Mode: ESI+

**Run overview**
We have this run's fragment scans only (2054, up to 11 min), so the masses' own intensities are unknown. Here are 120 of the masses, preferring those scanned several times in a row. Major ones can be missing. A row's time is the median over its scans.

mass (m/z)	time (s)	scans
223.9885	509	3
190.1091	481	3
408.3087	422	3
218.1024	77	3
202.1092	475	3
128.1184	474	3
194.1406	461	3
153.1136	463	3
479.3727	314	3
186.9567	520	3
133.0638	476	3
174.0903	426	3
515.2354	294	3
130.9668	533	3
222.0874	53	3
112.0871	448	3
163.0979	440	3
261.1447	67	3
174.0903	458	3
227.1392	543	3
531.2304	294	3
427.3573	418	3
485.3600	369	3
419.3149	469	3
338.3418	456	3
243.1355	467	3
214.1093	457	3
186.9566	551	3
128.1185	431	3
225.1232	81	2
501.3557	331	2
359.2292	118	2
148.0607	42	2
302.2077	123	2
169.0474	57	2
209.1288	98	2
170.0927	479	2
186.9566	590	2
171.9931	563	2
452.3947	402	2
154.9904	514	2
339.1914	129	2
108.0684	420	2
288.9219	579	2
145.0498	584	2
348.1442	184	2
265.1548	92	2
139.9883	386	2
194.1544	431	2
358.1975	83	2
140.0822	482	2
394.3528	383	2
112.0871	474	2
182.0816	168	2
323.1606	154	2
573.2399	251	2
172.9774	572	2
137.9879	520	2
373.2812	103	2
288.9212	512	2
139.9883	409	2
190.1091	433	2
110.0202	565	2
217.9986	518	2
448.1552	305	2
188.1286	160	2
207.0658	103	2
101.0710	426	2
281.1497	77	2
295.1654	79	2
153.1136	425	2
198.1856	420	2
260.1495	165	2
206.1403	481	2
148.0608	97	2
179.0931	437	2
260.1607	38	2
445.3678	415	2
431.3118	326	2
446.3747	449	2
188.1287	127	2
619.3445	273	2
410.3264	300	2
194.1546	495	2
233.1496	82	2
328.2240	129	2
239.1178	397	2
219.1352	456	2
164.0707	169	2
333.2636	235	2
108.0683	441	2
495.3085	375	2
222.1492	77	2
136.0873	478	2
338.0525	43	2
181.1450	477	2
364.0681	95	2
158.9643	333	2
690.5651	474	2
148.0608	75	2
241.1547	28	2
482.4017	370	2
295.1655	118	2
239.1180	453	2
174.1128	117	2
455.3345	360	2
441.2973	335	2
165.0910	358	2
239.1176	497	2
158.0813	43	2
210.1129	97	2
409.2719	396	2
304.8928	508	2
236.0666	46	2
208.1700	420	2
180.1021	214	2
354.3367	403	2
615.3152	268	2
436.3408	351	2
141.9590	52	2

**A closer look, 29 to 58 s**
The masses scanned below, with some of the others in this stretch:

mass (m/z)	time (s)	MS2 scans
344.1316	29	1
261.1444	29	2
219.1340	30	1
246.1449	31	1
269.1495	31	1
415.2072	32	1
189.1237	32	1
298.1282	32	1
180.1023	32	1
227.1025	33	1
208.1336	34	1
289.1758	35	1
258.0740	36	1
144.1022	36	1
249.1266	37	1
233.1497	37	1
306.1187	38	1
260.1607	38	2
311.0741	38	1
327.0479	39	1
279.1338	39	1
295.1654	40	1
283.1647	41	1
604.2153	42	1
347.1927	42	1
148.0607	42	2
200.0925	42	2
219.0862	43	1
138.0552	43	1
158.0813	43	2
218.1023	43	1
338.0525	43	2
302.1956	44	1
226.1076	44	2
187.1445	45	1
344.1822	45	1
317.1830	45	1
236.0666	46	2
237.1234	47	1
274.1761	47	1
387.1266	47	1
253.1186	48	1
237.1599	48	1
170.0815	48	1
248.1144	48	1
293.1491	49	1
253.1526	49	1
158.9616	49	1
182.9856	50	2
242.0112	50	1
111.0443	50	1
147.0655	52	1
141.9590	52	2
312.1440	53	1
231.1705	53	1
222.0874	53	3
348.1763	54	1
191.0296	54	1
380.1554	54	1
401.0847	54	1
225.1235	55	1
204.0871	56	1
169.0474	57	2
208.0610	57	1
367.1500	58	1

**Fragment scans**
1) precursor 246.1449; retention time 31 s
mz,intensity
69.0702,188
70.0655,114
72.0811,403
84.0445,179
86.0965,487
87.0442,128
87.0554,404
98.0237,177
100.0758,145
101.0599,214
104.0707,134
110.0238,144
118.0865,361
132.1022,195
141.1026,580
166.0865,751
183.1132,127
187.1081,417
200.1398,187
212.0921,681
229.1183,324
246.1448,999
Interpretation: Likely formula C10H19N3O4 ([M+H]+, ion C10H20N3O4+).
Peak formulas, by exact mass: 69.0702 C5H9+; 70.0655 C4H8N+; 72.0811 C4H10N+; 84.0445 C4H6NO+; 86.0965 C5H12N+; 87.0442 C4H7O2+; 87.0554 C3H7N2O+; 98.0237 C4H4NO2+; 100.0758 C5H10NO+; 101.0599 C5H9O2+; 104.0707 C4H10NO2+; 110.0238 C5H4NO2+; 118.0865 C5H12NO2+; 132.1022 C6H14NO2+; 141.1026 C7H13N2O+; 166.0865 C9H12NO2+; 183.1132 C9H15N2O2+ loss of CH5NO2; 187.1081 C8H15N2O3+ loss of C2H5NO; 200.1398 C9H18N3O2+ loss of CH2O2; 229.1183 C10H17N2O4+ loss of NH3; 246.1448 C10H20N3O4+ (precursor)
Possible structures for C10H19N3O4 [M+H]+ (probability): Asparaginyl-Isoleucine, CCC(C)C(NC(=O)C(N)CC(N)=O)C(=O)O, p=0.11; Asn-Leu, CC(C)CC(NC(=O)C(N)CC(N)=O)C(=O)O, p=0.05; none of these, p=0.84

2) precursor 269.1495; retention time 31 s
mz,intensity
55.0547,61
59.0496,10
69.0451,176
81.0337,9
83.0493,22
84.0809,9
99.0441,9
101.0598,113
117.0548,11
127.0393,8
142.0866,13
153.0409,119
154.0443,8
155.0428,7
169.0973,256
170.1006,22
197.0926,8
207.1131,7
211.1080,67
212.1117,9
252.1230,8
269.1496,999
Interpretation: Best ion formula, uncertain: C13H21N2O4+.
Peak formulas, by exact mass: 55.0547 C4H7+; 69.0451 C3H5N2+; 83.0493 C5H7O+; 101.0598 C5H9O2+; 117.0548 C5H9O3+; 142.0866 C7H12NO2+; 169.0973 C8H13N2O2+; 211.1080 C10H15N2O3+ loss of C3H6O; 269.1496 C13H21N2O4+ (precursor)
Possible structures for C13H21N2O4 [M]+ (probability): O=C(O)CCCCn1cc[n+](CCCCC(=O)O)c1 (in silico), p=0.17; none of these, p=0.83

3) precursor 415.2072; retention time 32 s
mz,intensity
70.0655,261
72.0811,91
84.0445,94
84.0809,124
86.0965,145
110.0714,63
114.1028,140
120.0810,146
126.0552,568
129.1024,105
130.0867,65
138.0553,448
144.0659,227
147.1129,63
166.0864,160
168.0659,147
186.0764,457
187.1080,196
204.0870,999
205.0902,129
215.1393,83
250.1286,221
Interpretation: Formula candidates: C19H31N2O8+ 0.52. Assuming C19H31N2O8+: fragment formulas: 250.1286 C10H20NO6+, 215.1393 C10H19N2O3+, 204.0870 C8H14NO5+, 187.1080 C8H15N2O3+, 186.0764 C8H12NO4+, 168.0659 C8H10NO3+, 166.0864 C9H12NO2+, 147.1129 C6H15N2O2+, 144.0659 C6H10NO3+, 138.0553 C7H8NO2+, 130.0867 C6H12NO2+, 129.1024 C6H13N2O+, 126.0552 C6H8NO2+, 120.0810 C8H10N+, 86.0965 C5H12N+, 84.0809 C5H10N+, 84.0445 C4H6NO+, 72.0811 C4H10N+, 70.0655 C4H8N+. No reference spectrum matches.

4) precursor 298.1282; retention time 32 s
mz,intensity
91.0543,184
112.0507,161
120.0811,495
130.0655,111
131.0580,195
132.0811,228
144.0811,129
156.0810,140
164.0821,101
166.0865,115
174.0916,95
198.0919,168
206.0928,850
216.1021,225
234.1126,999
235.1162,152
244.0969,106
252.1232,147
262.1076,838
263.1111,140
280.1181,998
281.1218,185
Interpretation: Likely formula C14H19NO6 ([M+H]+, ion C14H20NO6+). Class: Carboxylic acids and derivatives.
Peak formulas, by exact mass: 91.0543 C7H7+; 120.0811 C8H10N+; 130.0655 C9H8N+; 132.0811 C9H10N+; 144.0811 C10H10N+; 156.0810 C11H10N+; 166.0865 C9H12NO2+; 174.0916 C11H12NO+; 198.0919 C13H12NO+; 216.1021 C13H14NO2+; 234.1126 C13H16NO3+ loss of CH2O2 + H2O; 244.0969 C14H14NO3+ loss of 3 H2O; 252.1232 C13H18NO4+ loss of CH2O2; 262.1076 C14H16NO4+ loss of 2 H2O; 280.1181 C14H18NO5+ loss of H2O
Possible structures for C14H19NO6 [M+H]+ (probability): O=C(O)C(Cc1ccccc1)NCC1(O)OCC(O)C1O, p=0.24; O=C(O)C(Cc1ccccc1)NCC(=O)C(O)C(O)CO, p=0.19; none of these, p=0.57

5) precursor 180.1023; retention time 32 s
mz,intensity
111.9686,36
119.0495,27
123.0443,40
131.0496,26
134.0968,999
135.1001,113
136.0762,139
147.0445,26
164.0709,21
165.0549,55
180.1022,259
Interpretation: [M+H]+ of C10H13NO2; best candidate, uncertain: N-Methylphenylalanine, CNC(Cc1ccccc1)C(=O)O.
Peak formulas, by exact mass: 123.0443 C7H7O2+ loss of C3H7N; 134.0968 C9H12N+ loss of CH2O2; 136.0762 C8H10NO+ loss of C2H4O; 180.1022 C10H14NO2+ (precursor)
Possible structures for C10H13NO2 [M+H]+ (probability): N-Methylphenylalanine, CNC(Cc1ccccc1)C(=O)O, p=0.65; none of these, p=0.35

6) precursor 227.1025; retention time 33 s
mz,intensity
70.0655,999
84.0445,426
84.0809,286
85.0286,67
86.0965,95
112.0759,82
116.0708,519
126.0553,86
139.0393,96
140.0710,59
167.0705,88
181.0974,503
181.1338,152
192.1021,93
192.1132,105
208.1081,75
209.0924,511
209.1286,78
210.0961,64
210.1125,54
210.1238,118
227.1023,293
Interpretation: [M+H]+ of C10H14N2O4; probably Cyclo(Pro-Glu), O=C(O)CCC1NC(=O)C2CCCN2C1=O or a near isomer.
Peak formulas, by exact mass: 70.0655 C4H8N+; 84.0445 C4H6NO+; 84.0809 C5H10N+; 85.0286 C4H5O2+; 86.0965 C5H12N+; 112.0759 C6H10NO+; 116.0708 C5H10NO2+; 126.0553 C6H8NO2+; 139.0393 C7H7O3+ loss of C3H8N2O; 140.0710 C7H10NO2+ loss of C3H5NO2; 167.0705 C9H11O3+ loss of CH4N2O; 181.0974 C9H13N2O2+ loss of CH2O2; 209.0924 C10H13N2O3+ loss of H2O; 227.1023 C10H15N2O4+ (precursor)

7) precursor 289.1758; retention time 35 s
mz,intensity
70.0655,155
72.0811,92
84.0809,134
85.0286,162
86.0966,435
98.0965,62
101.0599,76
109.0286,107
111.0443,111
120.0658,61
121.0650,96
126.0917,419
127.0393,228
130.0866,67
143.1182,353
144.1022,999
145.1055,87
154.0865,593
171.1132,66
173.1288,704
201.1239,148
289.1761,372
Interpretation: Likely formula C13H24N2O5 ([M+H]+, ion C13H25N2O5+).
Peak formulas, by exact mass: 70.0655 C4H8N+; 72.0811 C4H10N+; 84.0809 C5H10N+; 85.0286 C4H5O2+; 86.0966 C5H12N+; 98.0965 C6H12N+; 101.0599 C5H9O2+; 109.0286 C6H5O2+; 111.0443 C6H7O2+; 120.0658 C4H10NO3+; 121.0650 C8H9O+; 126.0917 C7H12NO+; 127.0393 C6H7O3+; 130.0866 C6H12NO2+; 143.1182 C7H15N2O+; 144.1022 C7H14NO2+; 154.0865 C8H12NO2+; 171.1132 C8H15N2O2+; 173.1288 C8H17N2O2+; 201.1239 C9H17N2O3+ loss of C4H8O2; 289.1761 C13H25N2O5+ (precursor)

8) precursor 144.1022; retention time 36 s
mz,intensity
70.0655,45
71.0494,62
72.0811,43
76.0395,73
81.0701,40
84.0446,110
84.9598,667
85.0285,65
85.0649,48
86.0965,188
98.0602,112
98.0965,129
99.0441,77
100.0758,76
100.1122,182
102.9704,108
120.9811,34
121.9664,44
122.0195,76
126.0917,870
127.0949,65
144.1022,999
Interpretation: The ion is C7H14NO2+.
Peak formulas, by exact mass: 70.0655 C4H8N+ loss of C3H6O2; 71.0494 C4H7O+ loss of C3H7NO; 72.0811 C4H10N+ loss of C3H4O2; 76.0395 C2H6NO2+ loss of C5H8; 81.0701 C6H9+ loss of CH5NO2; 84.0446 C4H6NO+ loss of C3H8O; 85.0285 C4H5O2+ loss of C3H9N; 85.0649 C5H9O+ loss of C2H5NO; 86.0965 C5H12N+ loss of C2H2O2; 98.0602 C5H8NO+ loss of C2H6O; 98.0965 C6H12N+ loss of CH2O2; 99.0441 C5H7O2+ loss of C2H7N; 100.0758 C5H10NO+ loss of C2H4O; 100.1122 C6H14N+ loss of CO2; 126.0917 C7H12NO+ loss of H2O; 144.1022 C7H14NO2+ (precursor)

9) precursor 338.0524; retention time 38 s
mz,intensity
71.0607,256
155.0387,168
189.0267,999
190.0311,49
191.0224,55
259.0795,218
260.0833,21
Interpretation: C8H15N7O2S3, seen as [M+H]+; assigned to famotidine, NC(N)=Nc1nc(CSCCC(N)=NS(N)(=O)=O)cs1.
Peak formulas, by exact mass: 71.0607 C3H7N2+; 155.0387 C5H7N4S+ (*Cc1csc(N=C(N)N)n1); 189.0267 C5H9N4S2+ (*SCc1csc(N=C(N)N)n1); 259.0795 C8H15N6S2+ (*N=C(N)CCSCc1csc(N=C(N)N)n1)
Possible structures for C8H15N7O2S3 [M+H]+ (probability): famotidine, NC(N)=Nc1nc(CSCCC(N)=NS(N)(=O)=O)cs1, p=0.95; none of these, p=0.05

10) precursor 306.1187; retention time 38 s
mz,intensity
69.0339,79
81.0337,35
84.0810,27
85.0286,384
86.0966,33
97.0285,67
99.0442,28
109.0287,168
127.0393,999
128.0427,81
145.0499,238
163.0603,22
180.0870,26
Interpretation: The ion is C12H20NO8+.
Peak formulas, by exact mass: 69.0339 C4H5O+; 85.0286 C4H5O2+; 97.0285 C5H5O2+; 109.0287 C6H5O2+; 127.0393 C6H7O3+; 145.0499 C6H9O4+

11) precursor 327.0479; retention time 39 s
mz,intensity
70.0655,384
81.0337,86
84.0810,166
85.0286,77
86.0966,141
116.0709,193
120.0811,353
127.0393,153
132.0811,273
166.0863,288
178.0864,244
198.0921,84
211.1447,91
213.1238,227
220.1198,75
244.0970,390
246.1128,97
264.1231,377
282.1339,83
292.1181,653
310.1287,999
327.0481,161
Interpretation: Small ions: 127.0393 C6H7O3+, 120.0811 C8H10N+, 116.0709 C5H10NO2+, 86.0966 C5H12N+, 85.0286 C4H5O2+, 84.0810 C5H10N+, 81.0337 C5H5O+, 70.0655 C4H8N+. Often a marker: 120.0811 (phenylalanine immonium), 84.0810 (lysine or pipecolate immonium), 70.0655 (proline immonium); isomers are possible. No confident formula. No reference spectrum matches.

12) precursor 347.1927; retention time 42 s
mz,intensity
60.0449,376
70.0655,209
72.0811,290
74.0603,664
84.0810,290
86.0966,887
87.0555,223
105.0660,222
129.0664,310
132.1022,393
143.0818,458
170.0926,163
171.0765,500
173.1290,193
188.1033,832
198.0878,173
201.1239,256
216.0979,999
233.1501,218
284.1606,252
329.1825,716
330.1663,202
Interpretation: Likely formula C14H26N4O6 ([M+H]+, ion C14H27N4O6+).
Peak formulas, by exact mass: 60.0449 C2H6NO+; 70.0655 C4H8N+; 72.0811 C4H10N+; 74.0603 C3H8NO+; 84.0810 C5H10N+; 86.0966 C5H12N+; 87.0555 C3H7N2O+; 105.0660 C3H9N2O2+; 129.0664 C5H9N2O2+; 132.1022 C6H14NO2+; 143.0818 C6H11N2O2+; 170.0926 C7H12N3O2+; 171.0765 C7H11N2O3+; 173.1290 C8H17N2O2+; 188.1033 C7H14N3O3+; 198.0878 C8H12N3O3+; 201.1239 C9H17N2O3+; 216.0979 C8H14N3O4+; 233.1501 C10H21N2O4+; 284.1606 C13H22N3O4+ loss of CH5NO2; 329.1825 C14H25N4O5+ loss of H2O; 330.1663 C14H24N3O6+ loss of NH3

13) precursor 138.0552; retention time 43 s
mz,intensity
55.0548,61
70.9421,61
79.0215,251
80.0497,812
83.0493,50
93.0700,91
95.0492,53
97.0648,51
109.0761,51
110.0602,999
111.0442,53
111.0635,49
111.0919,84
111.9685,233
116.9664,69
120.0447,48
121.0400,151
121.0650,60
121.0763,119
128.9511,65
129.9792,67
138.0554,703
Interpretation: The ion is C7H8NO2+.
Peak formulas, by exact mass: 55.0548 C4H7+ loss of C3HNO2; 80.0497 C5H6N+ loss of C2H2O2; 83.0493 C5H7O+ loss of C2HNO; 95.0492 C6H7O+ loss of HNCO; 110.0602 C6H8NO+ loss of CO; 111.0442 C6H7O2+ loss of HCN; 120.0447 C7H6NO+ loss of H2O; 138.0554 C7H8NO2+ (precursor)

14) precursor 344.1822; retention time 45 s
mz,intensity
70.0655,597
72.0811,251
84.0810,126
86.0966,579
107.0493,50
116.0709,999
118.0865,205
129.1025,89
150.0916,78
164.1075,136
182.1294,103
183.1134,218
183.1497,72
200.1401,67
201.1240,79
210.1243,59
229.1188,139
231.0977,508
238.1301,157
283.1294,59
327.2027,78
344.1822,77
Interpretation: Likely formula C15H25N3O6 ([M+H]+, ion C15H26N3O6+). Class: Polypeptides.
Peak formulas, by exact mass: 70.0655 C4H8N+; 72.0811 C4H10N+; 84.0810 C5H10N+; 86.0966 C5H12N+; 107.0493 C7H7O+; 116.0709 C5H10NO2+; 118.0865 C5H12NO2+; 129.1025 C6H13N2O+; 150.0916 C9H12NO+; 164.1075 C10H14NO+; 182.1294 C9H16N3O+; 183.1134 C9H15N2O2+; 183.1497 C10H19N2O+; 200.1401 C9H18N3O2+; 201.1240 C9H17N2O3+; 210.1243 C10H16N3O2+; 229.1188 C10H17N2O4+; 231.0977 C9H15N2O5+; 283.1294 C13H19N2O5+ loss of C2H7NO; 344.1822 C15H26N3O6+ (precursor)
Possible structures for C15H25N3O6 [M+H]+ (probability): Ile-Asp-Pro, CCC(C)C(N)C(=O)NC(CC(=O)O)C(=O)N1CCCC1C(=O)O, p=0.49; Leu-Asp-Pro, CC(C)CC(N)C(=O)NC(CC(=O)O)C(=O)N1CCCC1C(=O)O, p=0.11; none of these, p=0.40

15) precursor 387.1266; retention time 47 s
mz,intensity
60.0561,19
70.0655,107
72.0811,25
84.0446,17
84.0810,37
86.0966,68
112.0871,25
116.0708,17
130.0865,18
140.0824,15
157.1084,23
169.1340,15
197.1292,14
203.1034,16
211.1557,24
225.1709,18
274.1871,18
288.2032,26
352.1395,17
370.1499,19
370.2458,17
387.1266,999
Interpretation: Small ions: 169.1340 C9H17N2O+, 157.1084 C6H13N4O+, 140.0824 C6H10N3O+, 130.0865 C6H12NO2+, 116.0708 C5H10NO2+, 112.0871 C5H10N3+, 86.0966 C5H12N+, 84.0810 C5H10N+, 84.0446 C4H6NO+, 72.0811 C4H10N+, 70.0655 C4H8N+. Often a marker: 86.0966 (leucine or isoleucine immonium), 84.0810 (lysine or pipecolate immonium), 84.0446 (glutamate or glutamine fragment); isomers are possible. No confident formula. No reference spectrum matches.

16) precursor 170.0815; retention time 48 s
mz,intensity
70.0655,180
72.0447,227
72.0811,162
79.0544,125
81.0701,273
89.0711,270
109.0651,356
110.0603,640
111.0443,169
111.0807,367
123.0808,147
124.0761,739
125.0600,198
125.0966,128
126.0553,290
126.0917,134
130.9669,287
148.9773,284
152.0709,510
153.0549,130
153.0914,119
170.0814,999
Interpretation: The ion is C8H12NO3+.
Peak formulas, by exact mass: 70.0655 C4H8N+; 72.0447 C3H6NO+ loss of C5H6O2; 72.0811 C4H10N+ loss of C4H2O3; 79.0544 C6H7+ loss of C2H5NO3; 81.0701 C6H9+ loss of C2H3NO3; 109.0651 C7H9O+ loss of CH3NO2; 110.0603 C6H8NO+ loss of C2H4O2; 111.0443 C6H7O2+ loss of C2H5NO; 111.0807 C7H11O+ loss of CHNO2; 124.0761 C7H10NO+ loss of CH2O2; 125.0600 C7H9O2+ loss of CH3NO; 126.0553 C6H8NO2+ loss of C2H4O; 126.0917 C7H12NO+ loss of CO2; 152.0709 C8H10NO2+ loss of H2O; 153.0549 C8H9O3+ loss of NH3; 170.0814 C8H12NO3+ (precursor)

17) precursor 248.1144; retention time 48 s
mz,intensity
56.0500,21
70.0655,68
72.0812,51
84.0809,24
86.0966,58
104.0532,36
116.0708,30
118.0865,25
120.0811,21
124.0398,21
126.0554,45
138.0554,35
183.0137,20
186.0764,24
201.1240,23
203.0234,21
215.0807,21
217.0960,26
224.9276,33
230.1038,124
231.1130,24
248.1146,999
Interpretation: Likely formula C11H13N5O2 ([M+H]+, ion C11H14N5O2+).
Peak formulas, by exact mass: 56.0500 C3H6N+; 70.0655 C4H8N+; 72.0812 C4H10N+; 84.0809 C5H10N+; 116.0708 C5H10NO2+; 120.0811 C8H10N+; 124.0398 C6H6NO2+; 126.0554 C6H8NO2+; 138.0554 C7H8NO2+; 215.0807 C10H9N5O+•; 217.0960 C10H11N5O+•; 230.1038 C11H12N5O+ loss of H2O; 248.1146 C11H14N5O2+ (precursor)
Possible structures (probability): Galidesivir, N=c1[nH]cnc2c(C3NC(CO)C(O)C3O)c[nH]c12 as [M+H-H2O]+, p=0.07; NC1=NC2(O)CCCN3C(=O)c4cccn4C32N1 as [M+H]+, p=0.03; none of these, p=0.90

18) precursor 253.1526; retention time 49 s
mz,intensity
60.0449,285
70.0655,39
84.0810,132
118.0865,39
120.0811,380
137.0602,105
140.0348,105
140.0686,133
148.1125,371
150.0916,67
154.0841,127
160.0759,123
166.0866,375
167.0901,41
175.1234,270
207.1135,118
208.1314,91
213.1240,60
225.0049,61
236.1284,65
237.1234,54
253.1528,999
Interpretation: Likely formula C11H22N2O3 ([M+Na]+, ion C11H22N2NaO3+).
Peak formulas, by exact mass: 60.0449 C2H6NO+; 70.0655 C4H8N+; 84.0810 C5H10N+; 118.0865 C5H12NO2+; 120.0811 C8H10N+; 137.0602 C8H9O2+; 140.0686 C5H11NNaO2+; 148.1125 C10H14N+; 150.0916 C9H12NO+; 154.0841 C6H13NNaO2+ loss of C5H9NO; 166.0866 C9H12NO2+; 175.1234 C11H15N2+; 208.1314 C10H19NNaO2+ loss of CH3NO; 253.1528 C11H22N2NaO3+ (precursor)
Possible structures for C11H22N2O3 [M+Na]+ (probability): ValylIsoleucine, CCC(C)C(NC(=O)C(N)C(C)C)C(=O)O, p=0.05; Valylleucine, CC(C)CC(NC(=O)C(N)C(C)C)C(=O)O, p=0.04; H-Ile-Val-OH, CCC(C)C(N)C(=O)NC(C(=O)O)C(C)C, p=0.03; Leucylvaline, CC(C)CC(N)C(=O)NC(C(=O)O)C(C)C, p=0.03; none of these, p=0.85

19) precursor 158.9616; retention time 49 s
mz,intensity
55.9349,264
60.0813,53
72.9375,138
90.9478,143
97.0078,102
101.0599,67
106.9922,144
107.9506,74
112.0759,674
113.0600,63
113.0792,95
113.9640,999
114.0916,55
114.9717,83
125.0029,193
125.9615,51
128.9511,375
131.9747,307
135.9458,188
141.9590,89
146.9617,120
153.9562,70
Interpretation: Likely salt cluster ion.

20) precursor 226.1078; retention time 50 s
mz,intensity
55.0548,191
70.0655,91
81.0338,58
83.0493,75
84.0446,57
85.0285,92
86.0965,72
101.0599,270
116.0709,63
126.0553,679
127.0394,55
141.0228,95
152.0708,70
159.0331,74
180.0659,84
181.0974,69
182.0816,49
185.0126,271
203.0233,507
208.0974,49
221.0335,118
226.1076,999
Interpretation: Likely formula C11H15NO4 ([M+H]+, ion C11H16NO4+).
Peak formulas, by exact mass: 55.0548 C4H7+; 70.0655 C4H8N+; 81.0338 C5H5O+; 83.0493 C5H7O+; 84.0446 C4H6NO+; 85.0285 C4H5O2+; 86.0965 C5H12N+; 101.0599 C5H9O2+; 116.0709 C5H10NO2+; 126.0553 C6H8NO2+; 127.0394 C6H7O3+ loss of C5H9NO; 152.0708 C8H10NO2+ loss of C3H6O2; 180.0659 C9H10NO3+ loss of C2H6O; 182.0816 C9H12NO3+ loss of C2H4O; 208.0974 C11H14NO3+ loss of H2O; 226.1076 C11H16NO4+ (precursor)
Possible structures for C11H15NO4 [M+H]+ (probability): 5-(3-hydroxy-2-methyl-4-oxo-1-pyridinyl)pentanoic acid, Cc1c(O)c(=O)ccn1CCCCC(=O)O, p=0.25; Cc1cc(O)cc(=O)n1CCCCC(=O)O (in silico), p=0.04; none of these, p=0.71

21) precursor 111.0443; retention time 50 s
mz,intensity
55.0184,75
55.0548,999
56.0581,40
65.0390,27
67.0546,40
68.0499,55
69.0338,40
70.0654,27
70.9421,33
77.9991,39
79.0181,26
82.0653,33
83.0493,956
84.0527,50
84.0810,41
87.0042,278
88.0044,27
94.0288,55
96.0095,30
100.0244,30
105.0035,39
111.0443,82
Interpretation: Likely formula C6H6O2 ([M+H]+, ion C6H7O2+). A better scan would help confirm this.
Peak formulas, by exact mass: 55.0184 C3H3O+ loss of C3H4O; 55.0548 C4H7+ loss of C2O2; 69.0338 C4H5O+ loss of C2H2O; 83.0493 C5H7O+ loss of CO; 111.0443 C6H7O2+ (precursor)

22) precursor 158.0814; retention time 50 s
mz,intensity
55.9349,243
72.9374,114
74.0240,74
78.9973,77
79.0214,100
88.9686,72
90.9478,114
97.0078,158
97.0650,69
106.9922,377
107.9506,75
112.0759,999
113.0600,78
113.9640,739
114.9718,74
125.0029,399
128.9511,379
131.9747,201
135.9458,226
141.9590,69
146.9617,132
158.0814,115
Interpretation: Likely formula C7H11NO3 ([M+H]+, ion C7H12NO3+). Some main peaks are unassigned, so the spectrum may be mixed.

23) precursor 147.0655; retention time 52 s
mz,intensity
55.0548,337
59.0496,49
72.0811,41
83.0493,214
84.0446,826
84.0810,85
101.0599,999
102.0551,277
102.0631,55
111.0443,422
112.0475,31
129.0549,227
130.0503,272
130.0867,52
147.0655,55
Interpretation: [M+H]+ of C6H10O4, probably adipic acid, O=C(O)CCCCC(=O)O.
Peak formulas, by exact mass: 55.0548 C4H7+ loss of C2H4O4; 59.0496 C3H7O+ loss of C3H4O3; 83.0493 C5H7O+ loss of CH2O2 + H2O; 101.0599 C5H9O2+ loss of CH2O2; 111.0443 C6H7O2+ loss of 2 H2O; 129.0549 C6H9O3+ loss of H2O; 147.0655 C6H11O4+ (precursor)
Possible structures for C6H10O4 [M+H]+ (probability): adipic acid, O=C(O)CCCCC(=O)O, p=0.80; none of these, p=0.20

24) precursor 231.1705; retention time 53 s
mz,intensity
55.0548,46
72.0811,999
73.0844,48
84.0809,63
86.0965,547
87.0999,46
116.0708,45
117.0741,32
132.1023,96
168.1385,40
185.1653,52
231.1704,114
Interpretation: Appears at about the same time as scan 18, and together they fit one molecule, C11H22N2O3, as [M+Na]+ there and [M+H]+ here. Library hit: ValylIsoleucine; C11H22N2O3; [M+H]+; CCC(C)C(NC(=O)C(N)C(C)C)C(=O)O. Stereochemistry is not determined.
Peak formulas, by exact mass: 55.0548 C4H7+; 72.0811 C4H10N+; 84.0809 C5H10N+; 86.0965 C5H12N+; 116.0708 C5H10NO2+; 132.1023 C6H14NO2+ loss of C5H9NO; 185.1653 C10H21N2O+ loss of CH2O2; 231.1704 C11H23N2O3+ (precursor)

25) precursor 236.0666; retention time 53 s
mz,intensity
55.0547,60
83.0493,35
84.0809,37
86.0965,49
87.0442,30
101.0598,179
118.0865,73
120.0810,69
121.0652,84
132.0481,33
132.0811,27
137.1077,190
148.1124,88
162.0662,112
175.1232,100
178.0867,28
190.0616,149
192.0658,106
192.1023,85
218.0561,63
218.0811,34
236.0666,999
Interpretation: Best ion formula, uncertain: C10H10N3O4+.

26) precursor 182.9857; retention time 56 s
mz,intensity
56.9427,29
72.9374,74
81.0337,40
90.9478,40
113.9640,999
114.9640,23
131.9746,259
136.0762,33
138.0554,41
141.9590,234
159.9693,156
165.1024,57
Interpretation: Likely inorganic or metal-containing ion.

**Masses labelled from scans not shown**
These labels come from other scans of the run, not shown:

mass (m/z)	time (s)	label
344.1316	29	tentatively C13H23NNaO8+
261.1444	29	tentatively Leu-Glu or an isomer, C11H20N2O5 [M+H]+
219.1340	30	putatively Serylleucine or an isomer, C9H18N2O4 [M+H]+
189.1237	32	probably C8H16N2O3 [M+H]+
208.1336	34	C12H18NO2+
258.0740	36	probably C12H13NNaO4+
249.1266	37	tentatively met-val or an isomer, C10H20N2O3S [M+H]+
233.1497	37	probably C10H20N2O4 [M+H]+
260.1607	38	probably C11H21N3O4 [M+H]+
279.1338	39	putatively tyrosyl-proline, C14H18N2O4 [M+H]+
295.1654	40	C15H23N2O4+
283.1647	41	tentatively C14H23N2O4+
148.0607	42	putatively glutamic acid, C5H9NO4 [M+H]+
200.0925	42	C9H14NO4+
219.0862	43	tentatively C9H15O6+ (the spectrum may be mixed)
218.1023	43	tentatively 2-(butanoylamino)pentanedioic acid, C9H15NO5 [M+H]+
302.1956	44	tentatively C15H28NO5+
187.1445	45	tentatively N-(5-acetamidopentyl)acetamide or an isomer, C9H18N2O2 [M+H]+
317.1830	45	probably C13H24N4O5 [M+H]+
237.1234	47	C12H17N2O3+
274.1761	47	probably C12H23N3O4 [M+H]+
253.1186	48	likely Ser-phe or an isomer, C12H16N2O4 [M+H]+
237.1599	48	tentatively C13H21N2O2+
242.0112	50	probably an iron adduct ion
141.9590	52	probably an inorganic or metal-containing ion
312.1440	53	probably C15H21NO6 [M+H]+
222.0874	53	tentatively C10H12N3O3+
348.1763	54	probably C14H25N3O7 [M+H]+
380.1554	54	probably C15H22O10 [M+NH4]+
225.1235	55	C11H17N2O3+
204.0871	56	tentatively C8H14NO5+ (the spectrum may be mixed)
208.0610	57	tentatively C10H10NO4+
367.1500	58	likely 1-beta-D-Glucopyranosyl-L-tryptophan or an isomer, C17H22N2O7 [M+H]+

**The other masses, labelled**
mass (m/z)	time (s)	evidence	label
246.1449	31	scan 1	probably C10H19N3O4 [M+H]+
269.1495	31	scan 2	tentatively C13H21N2O4+
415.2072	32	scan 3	not assigned
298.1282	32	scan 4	probably C14H19NO6 [M+H]+
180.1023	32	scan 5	tentatively N-Methylphenylalanine, C10H13NO2 [M+H]+
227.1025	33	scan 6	likely Cyclo(Pro-Glu) or an isomer, C10H14N2O4 [M+H]+
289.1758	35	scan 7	probably C13H24N2O5 [M+H]+
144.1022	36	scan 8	C7H14NO2+
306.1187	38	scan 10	C12H20NO8+
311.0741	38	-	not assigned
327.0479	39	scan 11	not assigned
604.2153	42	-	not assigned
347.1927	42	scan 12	probably C14H26N4O6 [M+H]+
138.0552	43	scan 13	C7H8NO2+
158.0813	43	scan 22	probably C7H11NO3 [M+H]+ (the spectrum may be mixed)
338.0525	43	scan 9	famotidine, C8H15N7O2S3 [M+H]+
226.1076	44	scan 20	probably C11H15NO4 [M+H]+
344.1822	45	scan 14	probably C15H25N3O6 [M+H]+
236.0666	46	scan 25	tentatively C10H10N3O4+
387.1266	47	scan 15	not assigned
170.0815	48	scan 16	C8H12NO3+
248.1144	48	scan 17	probably C11H13N5O2 [M+H]+
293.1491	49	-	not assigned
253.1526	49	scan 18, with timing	probably [M+Na]+ of the molecule that gives 231.1705 (putatively ValylIsoleucine or an isomer)
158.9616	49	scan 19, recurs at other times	probably a salt cluster ion (perhaps background, or a peak's tail)
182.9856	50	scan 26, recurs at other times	probably an inorganic or metal-containing ion (perhaps background, or a peak's tail)
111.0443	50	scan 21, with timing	probably [M+H-2H2O]+ of the molecule that gives 147.0655 (likely adipic acid)
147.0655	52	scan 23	likely adipic acid, C6H10O4 [M+H]+
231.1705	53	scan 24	putatively ValylIsoleucine or an isomer, C11H22N2O3 [M+H]+
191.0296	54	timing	probably [M+2Na-H]+ of the molecule that gives 147.0655 (likely adipic acid)
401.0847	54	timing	probably [M+K]+ of the molecule that gives 380.1554 (C15H22O10)
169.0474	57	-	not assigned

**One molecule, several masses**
- At 52 s, 3 masses probably come from one molecule, likely adipic acid (C6H10O4): 147.0655 [M+H]+, 111.0443 [M+H-2H2O]+ and 191.0296 [M+2Na-H]+.
- At 53 s, 2 masses probably come from one molecule, putatively ValylIsoleucine or an isomer (C11H22N2O3): 231.1705 [M+H]+ and 253.1526 [M+Na]+.
- At 54 s, 2 masses probably come from one molecule, C15H22O10: 380.1554 [M+NH4]+ and 401.0847 [M+K]+.